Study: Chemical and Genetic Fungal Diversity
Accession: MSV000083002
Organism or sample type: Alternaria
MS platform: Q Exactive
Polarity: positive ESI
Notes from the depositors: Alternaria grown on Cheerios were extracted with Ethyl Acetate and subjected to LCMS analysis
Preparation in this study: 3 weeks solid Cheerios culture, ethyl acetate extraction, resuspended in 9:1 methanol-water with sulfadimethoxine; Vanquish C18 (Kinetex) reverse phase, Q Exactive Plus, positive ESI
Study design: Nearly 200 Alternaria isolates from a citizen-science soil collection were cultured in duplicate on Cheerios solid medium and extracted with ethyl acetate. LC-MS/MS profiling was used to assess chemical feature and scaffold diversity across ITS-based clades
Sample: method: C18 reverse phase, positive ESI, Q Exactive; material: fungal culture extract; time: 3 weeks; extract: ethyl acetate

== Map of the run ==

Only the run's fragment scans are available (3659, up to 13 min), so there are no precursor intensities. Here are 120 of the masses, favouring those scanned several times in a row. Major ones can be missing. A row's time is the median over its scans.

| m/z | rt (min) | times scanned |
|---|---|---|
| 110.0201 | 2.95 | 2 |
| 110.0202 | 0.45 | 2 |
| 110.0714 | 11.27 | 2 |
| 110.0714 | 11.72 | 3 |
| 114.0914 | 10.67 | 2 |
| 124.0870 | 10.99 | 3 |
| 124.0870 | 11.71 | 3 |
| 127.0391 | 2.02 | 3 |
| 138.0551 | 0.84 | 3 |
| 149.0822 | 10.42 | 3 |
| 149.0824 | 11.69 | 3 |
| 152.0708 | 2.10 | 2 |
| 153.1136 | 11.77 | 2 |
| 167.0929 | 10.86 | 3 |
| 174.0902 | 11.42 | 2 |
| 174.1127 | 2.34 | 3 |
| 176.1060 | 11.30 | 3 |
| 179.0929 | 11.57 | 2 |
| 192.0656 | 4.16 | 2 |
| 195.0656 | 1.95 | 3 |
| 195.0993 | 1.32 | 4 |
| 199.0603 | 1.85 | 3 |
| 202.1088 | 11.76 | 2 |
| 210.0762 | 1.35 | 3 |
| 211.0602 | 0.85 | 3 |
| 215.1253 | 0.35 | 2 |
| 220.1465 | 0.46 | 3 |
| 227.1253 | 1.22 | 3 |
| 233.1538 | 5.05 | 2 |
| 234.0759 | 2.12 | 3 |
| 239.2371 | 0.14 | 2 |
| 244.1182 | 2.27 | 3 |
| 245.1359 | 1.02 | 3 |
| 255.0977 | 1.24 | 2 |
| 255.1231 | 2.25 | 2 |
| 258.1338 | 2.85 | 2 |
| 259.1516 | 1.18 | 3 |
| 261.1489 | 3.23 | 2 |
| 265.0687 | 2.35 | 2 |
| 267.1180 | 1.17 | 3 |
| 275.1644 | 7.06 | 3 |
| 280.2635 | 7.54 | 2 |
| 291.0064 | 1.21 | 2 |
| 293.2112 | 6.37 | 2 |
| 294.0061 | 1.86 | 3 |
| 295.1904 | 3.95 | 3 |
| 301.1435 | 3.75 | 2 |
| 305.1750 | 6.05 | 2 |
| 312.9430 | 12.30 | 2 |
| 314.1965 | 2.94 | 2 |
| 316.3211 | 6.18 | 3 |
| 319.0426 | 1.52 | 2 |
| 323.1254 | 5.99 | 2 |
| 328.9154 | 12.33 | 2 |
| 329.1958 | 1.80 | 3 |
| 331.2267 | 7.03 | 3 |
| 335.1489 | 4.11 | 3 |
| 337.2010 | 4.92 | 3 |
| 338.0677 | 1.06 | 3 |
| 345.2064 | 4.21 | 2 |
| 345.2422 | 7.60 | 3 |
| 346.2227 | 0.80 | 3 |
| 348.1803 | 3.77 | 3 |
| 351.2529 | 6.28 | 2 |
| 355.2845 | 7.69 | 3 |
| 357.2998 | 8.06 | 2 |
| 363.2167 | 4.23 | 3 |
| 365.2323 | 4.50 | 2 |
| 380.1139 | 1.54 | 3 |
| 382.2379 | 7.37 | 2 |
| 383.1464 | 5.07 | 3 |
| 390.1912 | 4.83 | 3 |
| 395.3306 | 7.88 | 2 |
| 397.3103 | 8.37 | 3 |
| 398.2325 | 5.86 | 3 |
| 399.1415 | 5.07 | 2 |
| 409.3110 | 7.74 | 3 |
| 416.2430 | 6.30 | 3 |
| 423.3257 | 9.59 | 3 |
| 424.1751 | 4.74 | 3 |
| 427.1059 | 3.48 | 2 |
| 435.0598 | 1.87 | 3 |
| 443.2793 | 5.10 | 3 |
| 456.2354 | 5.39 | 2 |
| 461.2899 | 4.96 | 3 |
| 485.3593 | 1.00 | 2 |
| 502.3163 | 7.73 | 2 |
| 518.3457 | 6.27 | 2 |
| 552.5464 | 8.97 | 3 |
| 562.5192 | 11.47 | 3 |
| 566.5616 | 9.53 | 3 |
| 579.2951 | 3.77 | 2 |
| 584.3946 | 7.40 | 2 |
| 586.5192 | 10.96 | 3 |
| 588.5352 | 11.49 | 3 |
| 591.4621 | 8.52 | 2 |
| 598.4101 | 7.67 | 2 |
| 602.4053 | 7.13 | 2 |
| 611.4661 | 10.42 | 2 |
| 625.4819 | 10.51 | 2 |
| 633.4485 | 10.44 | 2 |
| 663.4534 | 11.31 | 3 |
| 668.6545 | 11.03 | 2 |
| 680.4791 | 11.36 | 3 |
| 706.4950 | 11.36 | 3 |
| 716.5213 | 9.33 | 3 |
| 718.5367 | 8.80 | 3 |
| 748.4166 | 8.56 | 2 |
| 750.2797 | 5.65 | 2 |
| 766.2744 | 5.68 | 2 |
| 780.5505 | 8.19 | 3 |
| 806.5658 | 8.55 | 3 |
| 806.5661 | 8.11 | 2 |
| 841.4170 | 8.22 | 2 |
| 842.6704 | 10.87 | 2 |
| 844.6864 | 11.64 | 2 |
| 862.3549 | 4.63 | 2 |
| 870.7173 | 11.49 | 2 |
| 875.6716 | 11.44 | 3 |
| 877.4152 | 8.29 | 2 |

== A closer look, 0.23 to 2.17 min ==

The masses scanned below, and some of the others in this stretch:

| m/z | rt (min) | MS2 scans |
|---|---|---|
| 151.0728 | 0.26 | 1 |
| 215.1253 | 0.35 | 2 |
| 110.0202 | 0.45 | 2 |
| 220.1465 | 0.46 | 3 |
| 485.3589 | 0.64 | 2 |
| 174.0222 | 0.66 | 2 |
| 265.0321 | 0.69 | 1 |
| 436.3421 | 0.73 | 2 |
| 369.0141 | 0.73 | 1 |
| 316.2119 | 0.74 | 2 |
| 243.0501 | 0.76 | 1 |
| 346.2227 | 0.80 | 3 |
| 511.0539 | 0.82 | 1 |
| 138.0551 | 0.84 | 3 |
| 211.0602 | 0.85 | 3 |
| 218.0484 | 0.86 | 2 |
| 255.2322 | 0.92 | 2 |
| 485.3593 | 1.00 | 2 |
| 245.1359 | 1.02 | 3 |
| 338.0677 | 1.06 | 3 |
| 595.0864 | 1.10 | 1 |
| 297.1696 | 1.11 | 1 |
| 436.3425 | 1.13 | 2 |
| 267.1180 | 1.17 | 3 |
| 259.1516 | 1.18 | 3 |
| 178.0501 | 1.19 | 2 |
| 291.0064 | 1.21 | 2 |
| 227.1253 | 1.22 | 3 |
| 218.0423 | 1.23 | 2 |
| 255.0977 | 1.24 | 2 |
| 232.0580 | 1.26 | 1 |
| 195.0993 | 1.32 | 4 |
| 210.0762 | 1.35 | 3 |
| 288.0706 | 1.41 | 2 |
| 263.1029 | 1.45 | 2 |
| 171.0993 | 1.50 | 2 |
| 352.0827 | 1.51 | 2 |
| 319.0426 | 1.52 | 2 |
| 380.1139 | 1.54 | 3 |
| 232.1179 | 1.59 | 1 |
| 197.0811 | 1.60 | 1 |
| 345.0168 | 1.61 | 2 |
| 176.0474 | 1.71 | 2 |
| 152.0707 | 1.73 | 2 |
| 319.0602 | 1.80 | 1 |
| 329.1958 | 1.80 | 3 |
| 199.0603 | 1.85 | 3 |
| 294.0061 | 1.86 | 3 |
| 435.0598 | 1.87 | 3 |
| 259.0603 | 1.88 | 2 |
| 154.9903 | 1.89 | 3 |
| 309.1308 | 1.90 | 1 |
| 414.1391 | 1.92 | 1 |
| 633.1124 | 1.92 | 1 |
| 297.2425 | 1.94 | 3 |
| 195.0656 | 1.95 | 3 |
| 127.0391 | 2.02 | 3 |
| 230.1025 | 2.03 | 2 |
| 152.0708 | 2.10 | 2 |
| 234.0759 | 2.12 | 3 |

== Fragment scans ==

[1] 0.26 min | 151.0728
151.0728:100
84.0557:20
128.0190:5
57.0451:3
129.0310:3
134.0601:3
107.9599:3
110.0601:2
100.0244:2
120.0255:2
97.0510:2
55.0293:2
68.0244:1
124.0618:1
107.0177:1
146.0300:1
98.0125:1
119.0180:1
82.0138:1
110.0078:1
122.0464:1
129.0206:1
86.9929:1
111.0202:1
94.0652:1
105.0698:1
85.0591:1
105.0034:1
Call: Composition C5H7N6+; not identified further. May be an in-source fragment.
Annotated peaks:
55.0293 C2H3N2+ loss of C3H4N4
57.0451 C2H5N2+ loss of C3H2N4
84.0557 C3H6N3+ loss of C2HN3
151.0728 C5H7N6+ precursor

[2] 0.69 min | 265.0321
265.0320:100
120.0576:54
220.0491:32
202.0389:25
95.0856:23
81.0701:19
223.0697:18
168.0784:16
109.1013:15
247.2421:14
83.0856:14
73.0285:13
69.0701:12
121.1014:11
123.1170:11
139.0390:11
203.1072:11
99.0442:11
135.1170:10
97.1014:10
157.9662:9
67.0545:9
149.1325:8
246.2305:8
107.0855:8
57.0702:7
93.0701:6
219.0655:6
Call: Ion formula probably C10H10NaO7+. This ion alone may not settle the call.

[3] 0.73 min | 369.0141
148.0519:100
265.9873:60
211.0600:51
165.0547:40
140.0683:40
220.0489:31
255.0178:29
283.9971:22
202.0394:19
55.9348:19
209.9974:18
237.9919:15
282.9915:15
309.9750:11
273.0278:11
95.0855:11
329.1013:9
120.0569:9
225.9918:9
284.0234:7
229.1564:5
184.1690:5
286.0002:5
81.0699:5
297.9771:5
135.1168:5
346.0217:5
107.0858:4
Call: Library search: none. Formula: undetermined. By mass alone: 95.0855 C7H11+, 81.0699 C6H9+.

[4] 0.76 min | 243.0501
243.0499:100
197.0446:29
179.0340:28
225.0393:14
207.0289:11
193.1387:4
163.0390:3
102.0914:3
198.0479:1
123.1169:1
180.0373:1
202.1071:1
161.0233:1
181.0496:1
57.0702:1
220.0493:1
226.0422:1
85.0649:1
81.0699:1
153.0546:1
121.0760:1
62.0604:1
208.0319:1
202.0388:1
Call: Likely formula C10H10O7 ([M+H]+, ion C10H11O7+).
Annotated peaks:
163.0390 C9H7O3+ loss of CH4O4
179.0340 C9H7O4+ loss of CH2O2 + H2O
197.0446 C9H9O5+ loss of CH2O2
207.0289 C10H7O5+ loss of 2 H2O
225.0393 C10H9O6+ loss of H2O
243.0499 C10H11O7+ precursor

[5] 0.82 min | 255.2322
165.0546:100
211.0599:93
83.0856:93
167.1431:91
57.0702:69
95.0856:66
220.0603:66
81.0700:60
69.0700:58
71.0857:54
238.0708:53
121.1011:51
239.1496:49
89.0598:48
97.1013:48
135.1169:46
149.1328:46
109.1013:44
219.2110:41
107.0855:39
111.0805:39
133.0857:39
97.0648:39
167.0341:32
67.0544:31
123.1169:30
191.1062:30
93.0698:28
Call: Composition C16H31O2+; not identified further.
Annotated peaks:
57.0702 C4H9+
67.0544 C5H7+
69.0700 C5H9+
71.0857 C5H11+
81.0700 C6H9+
83.0856 C6H11+
93.0698 C7H9+
95.0856 C7H11+
97.0648 C6H9O+
97.1013 C7H13+
107.0855 C8H11+
109.1013 C8H13+
111.0805 C7H11O+
121.1011 C9H13+
123.1169 C9H15+
135.1169 C10H15+
167.1431 C11H19O+ loss of C5H12O
219.2110 C16H27+ loss of 2 H2O

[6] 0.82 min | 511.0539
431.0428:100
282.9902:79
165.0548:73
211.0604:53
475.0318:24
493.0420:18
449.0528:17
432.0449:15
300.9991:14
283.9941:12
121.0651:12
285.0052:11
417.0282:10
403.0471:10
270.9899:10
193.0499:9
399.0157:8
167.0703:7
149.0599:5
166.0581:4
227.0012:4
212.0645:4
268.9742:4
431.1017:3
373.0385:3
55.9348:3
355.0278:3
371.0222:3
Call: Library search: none. Formula: undetermined. Neutral losses: 2 H2O to 475.0318. By mass alone: 121.0651 C8H9O+.

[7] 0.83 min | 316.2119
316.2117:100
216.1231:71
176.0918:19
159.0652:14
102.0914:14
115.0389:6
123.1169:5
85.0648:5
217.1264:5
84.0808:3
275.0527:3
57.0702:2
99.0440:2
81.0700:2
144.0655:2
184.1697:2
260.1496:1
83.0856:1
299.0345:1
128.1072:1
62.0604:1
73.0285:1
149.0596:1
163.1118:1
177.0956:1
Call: [M+H]+ of C16H29NO5; best candidate, uncertain: COC(=O)CCC(=O)OCCN1C(C)(C)CC(O)CC1(C)C.
Annotated peaks:
84.0808 C5H10N+
85.0648 C5H9O+
102.0914 C5H12NO+
115.0389 C5H7O3+
123.1169 C9H15+
159.0652 C7H11O4+
176.0918 C7H14NO4+
216.1231 C10H18NO4+
316.2117 C16H30NO5+ precursor
Candidates for C16H29NO5 [M+H]+, with the chance of each:
COC(=O)CCC(=O)OCCN1C(C)(C)CC(O)CC1(C)C, p=0.65
C=C(CC(=O)OC)OOCCN1C(C)(C)CC(O)CC1(C)C, p=0.06
COC(=O)CCC(=O)OCCN1C(C)(C)CCC(O)C1(C)C, p=0.03
other, p=0.26

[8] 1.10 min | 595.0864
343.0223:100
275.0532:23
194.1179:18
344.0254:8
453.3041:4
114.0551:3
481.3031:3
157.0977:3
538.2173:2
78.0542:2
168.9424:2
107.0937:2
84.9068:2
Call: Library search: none. Ranked ion formulas (unconfirmed): C18H24N2NaO19+ 0.16.

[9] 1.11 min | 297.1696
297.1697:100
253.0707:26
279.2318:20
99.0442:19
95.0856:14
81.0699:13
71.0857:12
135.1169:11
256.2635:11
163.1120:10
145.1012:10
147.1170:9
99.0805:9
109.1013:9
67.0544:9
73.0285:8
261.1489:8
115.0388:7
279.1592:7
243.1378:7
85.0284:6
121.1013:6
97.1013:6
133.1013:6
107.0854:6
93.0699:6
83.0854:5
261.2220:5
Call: Composition C16H25O5+; not identified further.
Annotated peaks:
67.0544 C5H7+
71.0857 C5H11+
73.0285 C3H5O2+
81.0699 C6H9+
83.0854 C6H11+
85.0284 C4H5O2+
93.0699 C7H9+
95.0856 C7H11+
97.1013 C7H13+
99.0442 C5H7O2+
99.0805 C6H11O+
107.0854 C8H11+
109.1013 C8H13+
115.0388 C5H7O3+
121.1013 C9H13+
133.1013 C10H13+
135.1169 C10H15+
145.1012 C11H13+
147.1170 C11H15+
163.1120 C11H15O+
243.1378 C16H19O2+ loss of 3 H2O
261.1489 C16H21O3+ loss of 2 H2O
279.1592 C16H23O4+ loss of H2O
297.1697 C16H25O5+ precursor

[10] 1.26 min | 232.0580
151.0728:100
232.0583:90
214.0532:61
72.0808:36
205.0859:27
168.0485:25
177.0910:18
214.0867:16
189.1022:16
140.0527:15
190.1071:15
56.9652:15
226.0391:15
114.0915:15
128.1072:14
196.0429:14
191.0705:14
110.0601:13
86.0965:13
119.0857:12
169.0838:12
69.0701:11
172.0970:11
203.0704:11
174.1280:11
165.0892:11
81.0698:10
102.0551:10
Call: Ion formula probably C10H11NNaO4+. This ion alone may not settle the call. Some main peaks are unassigned, so the spectrum may be mixed.

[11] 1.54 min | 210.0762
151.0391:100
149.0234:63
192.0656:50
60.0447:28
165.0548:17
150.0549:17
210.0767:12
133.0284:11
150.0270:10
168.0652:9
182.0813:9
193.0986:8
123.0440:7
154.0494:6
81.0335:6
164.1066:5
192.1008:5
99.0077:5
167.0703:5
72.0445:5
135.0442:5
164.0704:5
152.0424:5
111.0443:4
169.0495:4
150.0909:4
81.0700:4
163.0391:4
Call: Composition C10H12NO4+; not identified further.
Annotated peaks:
60.0447 C2H6NO+
72.0445 C3H6NO+
81.0335 C5H5O+
81.0700 C6H9+
99.0077 C4H3O3+
111.0443 C6H7O2+ loss of C4H5NO2
123.0440 C7H7O2+ loss of C3H5NO2
133.0284 C8H5O2+ loss of C2H7NO2
135.0442 C8H7O2+ loss of C2H5NO2
149.0234 C8H5O3+ loss of C2H7NO
150.0549 C8H8NO2+ loss of C2H4O2
151.0391 C8H7O3+ loss of C2H5NO
154.0494 C7H8NO3+ loss of C3H4O
163.0391 C9H7O3+ loss of CH5NO
164.0704 C9H10NO2+ loss of CH2O2
165.0548 C9H9O3+ loss of CH3NO
167.0703 C9H11O3+ loss of HNCO
168.0652 C8H10NO3+ loss of C2H2O
169.0495 C8H9O4+ loss of C2H3N
182.0813 C9H12NO3+ loss of CO
192.0656 C10H10NO3+ loss of H2O
210.0767 C10H12NO4+ precursor

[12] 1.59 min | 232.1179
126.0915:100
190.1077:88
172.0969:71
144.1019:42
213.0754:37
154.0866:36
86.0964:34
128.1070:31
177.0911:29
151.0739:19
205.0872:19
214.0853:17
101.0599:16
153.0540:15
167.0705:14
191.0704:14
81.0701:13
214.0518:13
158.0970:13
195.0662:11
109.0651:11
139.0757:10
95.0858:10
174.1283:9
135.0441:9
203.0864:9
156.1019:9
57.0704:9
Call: Likely formula C10H17NO5 ([M+H]+, ion C10H18NO5+). Class: Carboxylic acids and derivatives.
Annotated peaks:
57.0704 C4H9+
81.0701 C6H9+
86.0964 C5H12N+
95.0858 C7H11+
101.0599 C5H9O2+
109.0651 C7H9O+
126.0915 C7H12NO+
128.1070 C7H14NO+
135.0441 C8H7O2+
139.0757 C8H11O2+ loss of C2H7NO3
144.1019 C7H14NO2+ loss of C3H4O3
153.0540 C8H9O3+
154.0866 C8H12NO2+ loss of C2H6O3
156.1019 C8H14NO2+ loss of C2H4O3
167.0705 C9H11O3+
172.0969 C8H14NO3+ loss of C2H4O2
190.1077 C8H16NO4+ loss of C2H2O
Candidates for C10H17NO5 [M+H]+, with the chance of each:
2-acetamidooctanedioic acid, CC(=O)NC(CCCCCC(=O)O)C(=O)O, p=0.12
other, p=0.88

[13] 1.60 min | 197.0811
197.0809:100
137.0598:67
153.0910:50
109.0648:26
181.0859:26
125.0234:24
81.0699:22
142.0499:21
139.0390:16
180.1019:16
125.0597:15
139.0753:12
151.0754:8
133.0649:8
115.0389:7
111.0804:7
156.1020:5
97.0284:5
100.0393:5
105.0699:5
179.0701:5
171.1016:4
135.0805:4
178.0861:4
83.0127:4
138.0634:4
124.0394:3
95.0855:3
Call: Likely formula C10H12O4 ([M+H]+, ion C10H13O4+).
Annotated peaks:
81.0699 C6H9+
83.0127 C4H3O2+
95.0855 C7H11+
97.0284 C5H5O2+
105.0699 C8H9+ loss of C2H4O4
109.0648 C7H9O+ loss of C3H4O3
111.0804 C7H11O+ loss of C3H2O3
115.0389 C5H7O3+ loss of C5H6O
125.0234 C6H5O3+ loss of C4H8O
125.0597 C7H9O2+ loss of C3H4O2
133.0649 C9H9O+ loss of CH2O2 + H2O
135.0805 C9H11O+ loss of CH2O3
137.0598 C8H9O2+ loss of C2H4O2
139.0390 C7H7O3+ loss of C3H6O
139.0753 C8H11O2+ loss of C2H2O2
151.0754 C9H11O2+ loss of CH2O2
153.0910 C9H13O2+ loss of CO2
179.0701 C10H11O3+ loss of H2O
197.0809 C10H13O4+ precursor

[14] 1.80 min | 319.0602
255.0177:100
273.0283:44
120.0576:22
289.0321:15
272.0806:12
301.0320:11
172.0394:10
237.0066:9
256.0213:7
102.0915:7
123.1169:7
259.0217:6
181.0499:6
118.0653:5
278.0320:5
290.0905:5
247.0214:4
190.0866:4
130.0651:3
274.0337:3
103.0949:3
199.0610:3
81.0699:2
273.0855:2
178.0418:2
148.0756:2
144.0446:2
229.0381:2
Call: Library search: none. Formula: undetermined. By mass alone: 118.0653 C8H8N+, 102.0915 C5H12NO+.

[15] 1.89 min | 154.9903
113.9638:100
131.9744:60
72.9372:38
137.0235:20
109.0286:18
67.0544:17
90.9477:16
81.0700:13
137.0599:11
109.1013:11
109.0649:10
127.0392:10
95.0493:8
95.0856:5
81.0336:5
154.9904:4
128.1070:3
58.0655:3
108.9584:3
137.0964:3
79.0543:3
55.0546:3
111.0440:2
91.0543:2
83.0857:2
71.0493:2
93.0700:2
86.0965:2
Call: Reads as iron adduct ion (FeC4H7N2O+).

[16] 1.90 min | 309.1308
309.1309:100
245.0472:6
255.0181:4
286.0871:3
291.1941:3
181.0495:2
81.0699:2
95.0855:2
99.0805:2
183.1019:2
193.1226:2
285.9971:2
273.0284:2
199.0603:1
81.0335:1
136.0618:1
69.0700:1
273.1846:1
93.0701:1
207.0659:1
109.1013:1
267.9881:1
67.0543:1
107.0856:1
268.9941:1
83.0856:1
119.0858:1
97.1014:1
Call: Likely formula C14H22O6 ([M+Na]+, ion C14H22NaO6+). A better scan would help confirm this.
Annotated peaks:
67.0543 C5H7+
69.0700 C5H9+
81.0335 C5H5O+
81.0699 C6H9+
83.0856 C6H11+
93.0701 C7H9+
95.0855 C7H11+
97.1014 C7H13+
99.0805 C6H11O+
107.0856 C8H11+
109.1013 C8H13+
119.0858 C9H11+
181.0495 C9H9O4+
183.1019 C10H15O3+
193.1226 C12H17O2+
199.0603 C9H11O5+
207.0659 C11H11O4+
309.1309 C14H22NaO6+ precursor

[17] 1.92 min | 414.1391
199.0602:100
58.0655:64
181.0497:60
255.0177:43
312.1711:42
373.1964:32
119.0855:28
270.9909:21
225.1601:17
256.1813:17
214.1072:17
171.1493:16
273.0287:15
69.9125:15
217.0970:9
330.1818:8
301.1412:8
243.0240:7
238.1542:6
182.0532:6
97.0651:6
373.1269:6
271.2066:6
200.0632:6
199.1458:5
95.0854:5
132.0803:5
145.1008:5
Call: Ion formula probably C18H24NO10+.
Annotated peaks:
58.0655 C3H8N+
95.0854 C7H11+
97.0651 C6H9O+
119.0855 C9H11+
132.0803 C9H10N+
145.1008 C11H13+
181.0497 C9H9O4+
199.0602 C9H11O5+
214.1072 C10H16NO4+

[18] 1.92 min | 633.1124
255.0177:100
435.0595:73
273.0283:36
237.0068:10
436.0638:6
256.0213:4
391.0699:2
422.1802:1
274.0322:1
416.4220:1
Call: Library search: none. Ranked ion formulas (unconfirmed): C29H26KN2O12+ 0.15.

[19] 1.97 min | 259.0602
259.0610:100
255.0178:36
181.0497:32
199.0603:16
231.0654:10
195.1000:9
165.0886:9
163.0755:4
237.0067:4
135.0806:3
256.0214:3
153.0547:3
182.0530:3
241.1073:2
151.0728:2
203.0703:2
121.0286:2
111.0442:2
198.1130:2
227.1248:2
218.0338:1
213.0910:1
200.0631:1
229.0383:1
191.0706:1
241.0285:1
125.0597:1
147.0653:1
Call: Composition C14H11O5+; not identified further. A better scan would help confirm this.

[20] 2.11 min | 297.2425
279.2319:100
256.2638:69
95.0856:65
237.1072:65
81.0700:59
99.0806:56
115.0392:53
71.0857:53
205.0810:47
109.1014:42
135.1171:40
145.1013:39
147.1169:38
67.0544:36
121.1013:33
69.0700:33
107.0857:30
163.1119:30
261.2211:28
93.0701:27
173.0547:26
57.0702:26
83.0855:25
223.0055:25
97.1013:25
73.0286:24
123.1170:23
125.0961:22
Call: Likely the lipid FA 18:2;O (C18H32O3, [M+H]+).
Annotated peaks:
57.0702 C4H9+
67.0544 C5H7+
69.0700 C5H9+
71.0857 C5H11+
73.0286 C3H5O2+
81.0700 C6H9+
83.0855 C6H11+
93.0701 C7H9+
95.0856 C7H11+
97.1013 C7H13+
99.0806 C6H11O+
107.0857 C8H11+
109.1014 C8H13+
115.0392 C5H7O3+
121.1013 C9H13+
123.1170 C9H15+
125.0961 C8H13O+
135.1171 C10H15+
145.1013 C11H13+
147.1169 C11H15+
163.1119 C11H15O+
261.2211 C18H29O+ loss of 2 H2O
279.2319 C18H31O2+ loss of H2O

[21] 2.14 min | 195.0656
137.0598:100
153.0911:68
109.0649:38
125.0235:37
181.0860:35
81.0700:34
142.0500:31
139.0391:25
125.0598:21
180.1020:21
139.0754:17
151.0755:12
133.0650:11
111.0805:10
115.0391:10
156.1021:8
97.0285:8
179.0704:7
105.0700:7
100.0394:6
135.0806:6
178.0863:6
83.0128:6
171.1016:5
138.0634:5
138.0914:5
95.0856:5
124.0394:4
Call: Likely formula C10H10O4 ([M+H]+, ion C10H11O4+).
Annotated peaks:
81.0700 C6H9+
83.0128 C4H3O2+
95.0856 C7H11+ loss of C3O4
97.0285 C5H5O2+ loss of C5H6O2
105.0700 C8H9+ loss of C2H2O4
109.0649 C7H9O+ loss of C3H2O3
111.0805 C7H11O+ loss of C3O3
115.0391 C5H7O3+ loss of C5H4O
125.0235 C6H5O3+ loss of C4H6O
125.0598 C7H9O2+ loss of C3H2O2
133.0650 C9H9O+ loss of CH2O3
137.0598 C8H9O2+ loss of C2H2O2
139.0391 C7H7O3+ loss of C3H4O
139.0754 C8H11O2+ loss of C2O2
151.0755 C9H11O2+ loss of CO2

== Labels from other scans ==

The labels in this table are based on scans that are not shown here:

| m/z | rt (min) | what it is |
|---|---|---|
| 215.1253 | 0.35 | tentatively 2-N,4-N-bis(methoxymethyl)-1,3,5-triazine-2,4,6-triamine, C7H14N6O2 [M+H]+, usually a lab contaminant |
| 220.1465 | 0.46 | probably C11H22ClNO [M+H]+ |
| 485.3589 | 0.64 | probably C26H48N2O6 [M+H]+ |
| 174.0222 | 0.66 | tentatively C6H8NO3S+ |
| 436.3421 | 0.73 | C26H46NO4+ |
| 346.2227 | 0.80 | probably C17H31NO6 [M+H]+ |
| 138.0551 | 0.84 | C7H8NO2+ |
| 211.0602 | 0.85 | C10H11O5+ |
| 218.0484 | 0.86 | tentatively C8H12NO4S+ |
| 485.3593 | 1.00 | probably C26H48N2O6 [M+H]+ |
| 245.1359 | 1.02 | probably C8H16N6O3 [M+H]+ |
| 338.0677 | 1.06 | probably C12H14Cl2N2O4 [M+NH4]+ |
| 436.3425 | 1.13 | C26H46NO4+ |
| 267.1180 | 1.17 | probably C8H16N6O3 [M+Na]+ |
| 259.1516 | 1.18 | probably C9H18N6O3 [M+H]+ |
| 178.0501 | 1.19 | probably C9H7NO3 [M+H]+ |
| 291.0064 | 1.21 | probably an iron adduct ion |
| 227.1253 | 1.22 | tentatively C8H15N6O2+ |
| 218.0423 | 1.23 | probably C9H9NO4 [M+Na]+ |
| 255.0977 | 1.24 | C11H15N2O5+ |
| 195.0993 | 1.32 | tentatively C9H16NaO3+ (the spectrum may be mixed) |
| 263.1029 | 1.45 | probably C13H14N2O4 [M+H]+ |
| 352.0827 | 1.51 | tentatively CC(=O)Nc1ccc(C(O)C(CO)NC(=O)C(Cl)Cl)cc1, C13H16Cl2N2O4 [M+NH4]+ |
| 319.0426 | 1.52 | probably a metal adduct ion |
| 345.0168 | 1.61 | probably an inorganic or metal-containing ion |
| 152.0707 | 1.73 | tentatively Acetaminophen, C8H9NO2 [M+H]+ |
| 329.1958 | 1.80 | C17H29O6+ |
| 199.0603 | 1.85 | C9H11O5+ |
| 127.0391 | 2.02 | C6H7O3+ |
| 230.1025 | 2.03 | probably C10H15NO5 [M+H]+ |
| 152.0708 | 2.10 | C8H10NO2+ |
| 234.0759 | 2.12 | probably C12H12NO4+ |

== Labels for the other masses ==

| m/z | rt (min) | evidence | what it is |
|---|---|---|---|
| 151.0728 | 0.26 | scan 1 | probably C5H7N6+ |
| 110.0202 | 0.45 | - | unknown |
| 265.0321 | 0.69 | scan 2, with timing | probably [M+Na]+ of the molecule that gives 243.0501 (C10H10O7) |
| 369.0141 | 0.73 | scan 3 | unknown |
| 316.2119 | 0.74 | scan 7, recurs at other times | tentatively COC(=O)CCC(=O)OCCN1C(C)(C)CC(O)CC1(C)C, C16H29NO5 [M+H]+, usually a lab contaminant (perhaps background, or a peak's tail) |
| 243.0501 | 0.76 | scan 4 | probably C10H10O7 [M+H]+ |
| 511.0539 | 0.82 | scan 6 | unknown |
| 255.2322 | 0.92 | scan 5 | C16H31O2+ |
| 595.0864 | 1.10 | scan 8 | unknown |
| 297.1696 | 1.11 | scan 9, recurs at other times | C16H25O5+ (perhaps background, or a peak's tail) |
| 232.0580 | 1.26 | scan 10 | tentatively C10H11NNaO4+ (the spectrum may be mixed) |
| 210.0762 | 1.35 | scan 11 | C10H12NO4+ |
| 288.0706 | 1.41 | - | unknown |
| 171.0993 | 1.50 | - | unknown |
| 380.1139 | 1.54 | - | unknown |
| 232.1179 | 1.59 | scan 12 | probably C10H17NO5 [M+H]+ |
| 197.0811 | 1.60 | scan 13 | probably C10H12O4 [M+H]+ |
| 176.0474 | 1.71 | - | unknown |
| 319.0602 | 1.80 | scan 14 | unknown |
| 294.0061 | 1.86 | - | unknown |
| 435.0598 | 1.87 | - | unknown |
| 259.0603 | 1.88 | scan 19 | probably C14H11O5+ |
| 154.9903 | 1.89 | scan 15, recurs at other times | probably an iron adduct ion (perhaps background, or a peak's tail) |
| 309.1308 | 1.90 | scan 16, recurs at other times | probably C14H22O6 [M+Na]+ (perhaps background, or a peak's tail) |
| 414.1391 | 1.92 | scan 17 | tentatively C18H24NO10+ |
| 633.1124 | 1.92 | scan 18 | unknown |
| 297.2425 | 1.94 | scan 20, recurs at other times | likely FA 18:2;O, C18H32O3 [M+H]+ (perhaps background, or a peak's tail) |
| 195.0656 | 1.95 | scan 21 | probably C10H10O4 [M+H]+ |

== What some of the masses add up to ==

- At 0.76 min, 2 masses probably come from one molecule, C10H10O7: 243.0501 [M+H]+ and 265.0321 [M+Na]+.